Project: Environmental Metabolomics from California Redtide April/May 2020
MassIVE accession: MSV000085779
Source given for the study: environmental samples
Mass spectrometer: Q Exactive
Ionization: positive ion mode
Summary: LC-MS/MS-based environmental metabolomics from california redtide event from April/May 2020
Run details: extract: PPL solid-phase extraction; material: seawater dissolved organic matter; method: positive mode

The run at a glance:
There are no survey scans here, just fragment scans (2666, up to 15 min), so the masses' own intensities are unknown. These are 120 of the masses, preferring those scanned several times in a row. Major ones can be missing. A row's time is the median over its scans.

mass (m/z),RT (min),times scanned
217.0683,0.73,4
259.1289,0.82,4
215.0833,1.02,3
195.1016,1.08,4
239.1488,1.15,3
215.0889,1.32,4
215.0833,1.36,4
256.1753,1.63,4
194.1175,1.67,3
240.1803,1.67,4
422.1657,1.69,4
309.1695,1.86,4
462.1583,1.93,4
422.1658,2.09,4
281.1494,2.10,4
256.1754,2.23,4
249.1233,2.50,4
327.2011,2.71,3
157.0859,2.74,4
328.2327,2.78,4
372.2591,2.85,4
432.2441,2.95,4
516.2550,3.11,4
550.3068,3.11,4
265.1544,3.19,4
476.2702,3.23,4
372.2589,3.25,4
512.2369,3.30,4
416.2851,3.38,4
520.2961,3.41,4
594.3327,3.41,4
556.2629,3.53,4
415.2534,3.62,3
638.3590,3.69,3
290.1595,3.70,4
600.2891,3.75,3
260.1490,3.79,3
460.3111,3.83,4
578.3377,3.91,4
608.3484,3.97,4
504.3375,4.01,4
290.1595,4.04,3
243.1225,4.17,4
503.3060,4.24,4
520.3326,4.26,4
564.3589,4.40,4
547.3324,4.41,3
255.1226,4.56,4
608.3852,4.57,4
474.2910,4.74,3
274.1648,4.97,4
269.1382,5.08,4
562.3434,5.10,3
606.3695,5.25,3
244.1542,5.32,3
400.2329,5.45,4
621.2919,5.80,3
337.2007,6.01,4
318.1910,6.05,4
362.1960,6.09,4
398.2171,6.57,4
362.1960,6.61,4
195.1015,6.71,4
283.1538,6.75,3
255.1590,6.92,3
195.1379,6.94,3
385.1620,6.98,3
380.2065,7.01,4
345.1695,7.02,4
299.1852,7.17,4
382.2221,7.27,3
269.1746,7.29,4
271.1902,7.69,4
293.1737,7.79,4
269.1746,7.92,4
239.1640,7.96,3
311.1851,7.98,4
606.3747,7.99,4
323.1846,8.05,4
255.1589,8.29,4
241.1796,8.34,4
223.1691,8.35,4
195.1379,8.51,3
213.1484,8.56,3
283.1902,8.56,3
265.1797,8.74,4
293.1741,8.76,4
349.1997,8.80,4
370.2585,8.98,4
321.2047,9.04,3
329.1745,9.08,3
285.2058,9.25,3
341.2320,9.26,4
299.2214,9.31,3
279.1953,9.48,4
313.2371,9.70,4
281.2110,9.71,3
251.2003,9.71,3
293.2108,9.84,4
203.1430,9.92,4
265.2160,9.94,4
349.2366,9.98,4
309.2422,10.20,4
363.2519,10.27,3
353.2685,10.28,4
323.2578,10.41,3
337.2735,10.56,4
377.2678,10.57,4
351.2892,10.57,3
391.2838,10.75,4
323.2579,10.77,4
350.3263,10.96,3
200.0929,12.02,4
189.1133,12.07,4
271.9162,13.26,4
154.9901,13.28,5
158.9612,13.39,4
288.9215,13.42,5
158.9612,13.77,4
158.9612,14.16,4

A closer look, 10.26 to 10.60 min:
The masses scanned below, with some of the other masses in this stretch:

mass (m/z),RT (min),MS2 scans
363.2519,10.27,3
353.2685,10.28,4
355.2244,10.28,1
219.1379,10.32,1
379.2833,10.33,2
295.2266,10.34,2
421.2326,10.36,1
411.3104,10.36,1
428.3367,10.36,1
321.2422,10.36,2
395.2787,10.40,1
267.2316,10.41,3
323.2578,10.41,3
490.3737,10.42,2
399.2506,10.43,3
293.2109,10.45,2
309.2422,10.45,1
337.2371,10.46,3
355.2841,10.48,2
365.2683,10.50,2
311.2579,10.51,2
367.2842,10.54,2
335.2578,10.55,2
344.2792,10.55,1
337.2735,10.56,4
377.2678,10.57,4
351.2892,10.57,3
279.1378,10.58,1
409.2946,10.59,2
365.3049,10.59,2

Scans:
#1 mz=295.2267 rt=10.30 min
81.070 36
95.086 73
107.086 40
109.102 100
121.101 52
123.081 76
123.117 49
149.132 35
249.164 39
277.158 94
The ion is C18H31O3+.
Peaks: m/z 149.132 C11H17+; m/z 123.117 C9H15+; m/z 109.102 C8H13+; m/z 107.086 C8H11+; m/z 95.086 C7H11+; m/z 81.070 C6H9+

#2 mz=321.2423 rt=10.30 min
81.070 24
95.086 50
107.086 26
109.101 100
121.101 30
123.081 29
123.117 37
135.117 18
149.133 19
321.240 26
The ion is C20H33O3+.
Peaks: m/z 321.240 C20H33O3+ (precursor); m/z 149.133 C11H17+; m/z 123.117 C9H15+; m/z 109.101 C8H13+; m/z 107.086 C8H11+; m/z 95.086 C7H11+; m/z 81.070 C6H9+

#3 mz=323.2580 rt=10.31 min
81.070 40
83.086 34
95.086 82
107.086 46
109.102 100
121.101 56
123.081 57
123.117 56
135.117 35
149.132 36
The ion is C20H35O3+.
Peaks: m/z 149.132 C11H17+; m/z 123.117 C9H15+; m/z 109.102 C8H13+; m/z 107.086 C8H11+; m/z 95.086 C7H11+; m/z 83.086 C6H11+; m/z 81.070 C6H9+

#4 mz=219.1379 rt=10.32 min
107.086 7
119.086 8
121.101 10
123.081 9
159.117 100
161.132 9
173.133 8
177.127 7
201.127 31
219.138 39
The ion is C14H19O2+.
Peaks: m/z 219.138 C14H19O2+ (precursor); m/z 201.127 C14H17O+ (loss of H2O); m/z 177.127 C12H17O+ (loss of C2H2O); m/z 173.133 C13H17+ (loss of CH2O2); m/z 161.132 C12H17+ (loss of C2H2O2); m/z 159.117 C12H15+ (loss of C2H4O2); m/z 119.086 C9H11+; m/z 107.086 C8H11+

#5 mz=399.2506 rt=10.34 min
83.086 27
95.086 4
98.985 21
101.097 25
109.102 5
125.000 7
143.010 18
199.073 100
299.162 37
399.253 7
[M+H]+ of C18H39O7P. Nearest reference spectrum Tri(butoxyethyl)phosphate, C(CCC)OCCOP(=O)(OCCOCCCC)OCCOCCCC; the fit is partial, so an isomer is as likely.
Peaks: m/z 399.253 C18H40O7P+ (precursor); m/z 299.162 C12H28O6P+; m/z 199.073 C6H16O5P+; m/z 143.010 C2H8O5P+; m/z 125.000 C2H6O4P+; m/z 101.097 C6H13O+; m/z 98.985 H4O4P+; m/z 83.086 C6H11+

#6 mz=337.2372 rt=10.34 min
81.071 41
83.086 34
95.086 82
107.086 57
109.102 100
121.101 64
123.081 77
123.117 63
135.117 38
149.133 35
The ion is C20H33O4+.
Peaks: m/z 149.133 C11H17+; m/z 123.117 C9H15+; m/z 109.102 C8H13+; m/z 107.086 C8H11+; m/z 95.086 C7H11+; m/z 83.086 C6H11+; m/z 81.071 C6H9+

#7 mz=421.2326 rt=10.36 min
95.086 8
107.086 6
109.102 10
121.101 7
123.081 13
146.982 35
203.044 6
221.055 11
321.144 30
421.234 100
Appears at about the same time as scan 5, and together they fit one molecule, C18H39O7P, as [M+H]+ there and [M+Na]+ here. [M+Na]+ of C18H39O7P, probably Tri(butoxyethyl)phosphate, CCCCOCCOP(=O)(OCCOCCCC)OCCOCCCC. Likely class: Organic phosphoric acids and derivatives.
Chance of each structure for C18H39O7P [M+Na]+: 0.77 Tri(butoxyethyl)phosphate, CCCCOCCOP(=O)(OCCOCCCC)OCCOCCCC; 0.07 tris(6-hydroxyhexyl) phosphate, O=P(OCCCCCCO)(OCCCCCCO)OCCCCCCO; 0.06 tris[2-(2-methylpropoxy)ethyl] phosphate, CC(C)COCCOP(=O)(OCCOCC(C)C)OCCOCC(C)C; 0.10 none of these
Peaks: m/z 421.234 C18H39NaO7P+ (precursor); m/z 321.144 C12H27NaO6P+; m/z 221.055 C6H15NaO5P+; m/z 203.044 C6H13NaO4P+; m/z 146.982 C2H5NaO4P+; m/z 109.102 C8H13+; m/z 107.086 C8H11+; m/z 95.086 C7H11+

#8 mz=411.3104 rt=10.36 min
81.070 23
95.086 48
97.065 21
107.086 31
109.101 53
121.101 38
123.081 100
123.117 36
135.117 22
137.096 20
Ion C24H43O5+, likely [M+H]+ of C24H42O5; structure open.
Peaks: m/z 123.117 C9H15+; m/z 109.101 C8H13+; m/z 107.086 C8H11+; m/z 97.065 C6H9O+; m/z 95.086 C7H11+; m/z 81.070 C6H9+

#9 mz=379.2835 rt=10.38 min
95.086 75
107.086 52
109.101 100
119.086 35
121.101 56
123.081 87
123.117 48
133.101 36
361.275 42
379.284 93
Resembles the [M+H]+ spectrum of 6-Oxocativic acid (CC1=CC(=O)C2C(C)(C)CCCC2(C)C1CCC(C)CC(=O)O, m/z 321.2424); the precursor differs by +C3H6O. So [M+H]+ of C23H38O4. The scaffold is a hypothesis.
Peaks: m/z 379.284 C23H39O4+ (precursor); m/z 361.275 C23H37O3+ (loss of H2O); m/z 123.117 C9H15+; m/z 119.086 C9H11+; m/z 109.101 C8H13+; m/z 107.086 C8H11+; m/z 95.086 C7H11+

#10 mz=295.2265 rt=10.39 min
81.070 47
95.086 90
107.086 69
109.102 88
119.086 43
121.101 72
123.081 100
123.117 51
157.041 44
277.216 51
The ion is C18H31O3+.
Peaks: m/z 123.117 C9H15+; m/z 119.086 C9H11+; m/z 109.102 C8H13+; m/z 107.086 C8H11+; m/z 95.086 C7H11+; m/z 81.070 C6H9+

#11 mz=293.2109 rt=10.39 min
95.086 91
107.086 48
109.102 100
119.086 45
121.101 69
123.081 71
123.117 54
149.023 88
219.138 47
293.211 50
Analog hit: 5-hydroxyculmorin | CC1(C)C(O)CCC2(C)C3C(O)CC2(C)C(O)C31 | [M+H-H2O]+ | delta +56.0262 | +C3H4O. Ion formula C18H29O3+. Treat the relationship as a lead only.
Peaks: m/z 293.211 C18H29O3+ (precursor); m/z 219.138 C14H19O2+ (loss of C4H10O); m/z 123.117 C9H15+; m/z 119.086 C9H11+; m/z 109.102 C8H13+; m/z 107.086 C8H11+; m/z 95.086 C7H11+

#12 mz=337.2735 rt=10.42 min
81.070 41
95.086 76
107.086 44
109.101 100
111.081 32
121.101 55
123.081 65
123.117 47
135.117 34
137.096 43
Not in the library, but it fragments like FA 20:3 offset by +30.0106 = +CH2O. Ion C21H37O3+, neutral C21H36O3. Treat the relationship as a lead only.
Peaks: m/z 123.117 C9H15+; m/z 111.081 C7H11O+; m/z 109.101 C8H13+; m/z 107.086 C8H11+; m/z 95.086 C7H11+; m/z 81.070 C6H9+

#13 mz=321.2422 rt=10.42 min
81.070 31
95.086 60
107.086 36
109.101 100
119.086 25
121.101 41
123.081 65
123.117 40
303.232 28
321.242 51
The ion is C20H33O3+.
Peaks: m/z 321.242 C20H33O3+ (precursor); m/z 303.232 C20H31O2+ (loss of H2O); m/z 123.117 C9H15+; m/z 119.086 C9H11+; m/z 109.101 C8H13+; m/z 107.086 C8H11+; m/z 95.086 C7H11+; m/z 81.070 C6H9+

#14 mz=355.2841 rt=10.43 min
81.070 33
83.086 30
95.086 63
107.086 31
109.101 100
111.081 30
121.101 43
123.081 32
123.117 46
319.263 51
The ion is C21H39O4+.
Peaks: m/z 123.117 C9H15+; m/z 111.081 C7H11O+; m/z 109.101 C8H13+; m/z 107.086 C8H11+; m/z 95.086 C7H11+; m/z 83.086 C6H11+; m/z 81.070 C6H9+

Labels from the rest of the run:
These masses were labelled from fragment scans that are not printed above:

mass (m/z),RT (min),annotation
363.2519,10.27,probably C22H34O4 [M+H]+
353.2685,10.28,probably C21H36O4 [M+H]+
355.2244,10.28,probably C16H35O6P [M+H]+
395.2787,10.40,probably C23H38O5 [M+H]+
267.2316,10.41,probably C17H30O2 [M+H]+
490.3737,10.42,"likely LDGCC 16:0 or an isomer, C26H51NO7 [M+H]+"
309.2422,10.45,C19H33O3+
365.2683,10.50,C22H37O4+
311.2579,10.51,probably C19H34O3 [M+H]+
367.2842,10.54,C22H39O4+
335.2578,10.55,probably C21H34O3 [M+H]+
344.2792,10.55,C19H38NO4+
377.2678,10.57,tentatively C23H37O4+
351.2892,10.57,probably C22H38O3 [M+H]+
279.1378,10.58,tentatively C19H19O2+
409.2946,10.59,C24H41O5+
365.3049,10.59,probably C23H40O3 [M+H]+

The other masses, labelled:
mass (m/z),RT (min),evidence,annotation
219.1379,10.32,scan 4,C14H19O2+
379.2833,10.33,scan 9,probably C23H38O4 [M+H]+
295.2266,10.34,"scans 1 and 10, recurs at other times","C18H31O3+ (perhaps background, or a peak's tail)"
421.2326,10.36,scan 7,"likely Tri(butoxyethyl)phosphate, C18H39O7P [M+Na]+, usually a lab contaminant"
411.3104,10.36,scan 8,probably C24H42O5 [M+H]+
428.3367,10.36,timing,probably [M+NH4]+ of the molecule that gives 411.3104 (C24H42O5)
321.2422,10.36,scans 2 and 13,C20H33O3+
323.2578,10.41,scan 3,C20H35O3+
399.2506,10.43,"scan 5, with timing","probably [M+H]+ of the molecule that gives 421.2326 (likely Tri(butoxyethyl)phosphate), usually a lab contaminant"
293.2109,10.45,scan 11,C18H29O3+
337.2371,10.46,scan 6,C20H33O4+
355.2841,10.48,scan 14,C21H39O4+
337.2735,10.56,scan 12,C21H37O3+

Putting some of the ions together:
- At 10.36 min, 2 masses probably come from one molecule, likely Tri(butoxyethyl)phosphate (C18H39O7P), usually a lab contaminant: 421.2326 [M+Na]+ and 399.2506 [M+H]+.
- At 10.36 min, 2 masses probably come from one molecule, C24H42O5: 411.3104 [M+H]+ and 428.3367 [M+NH4]+.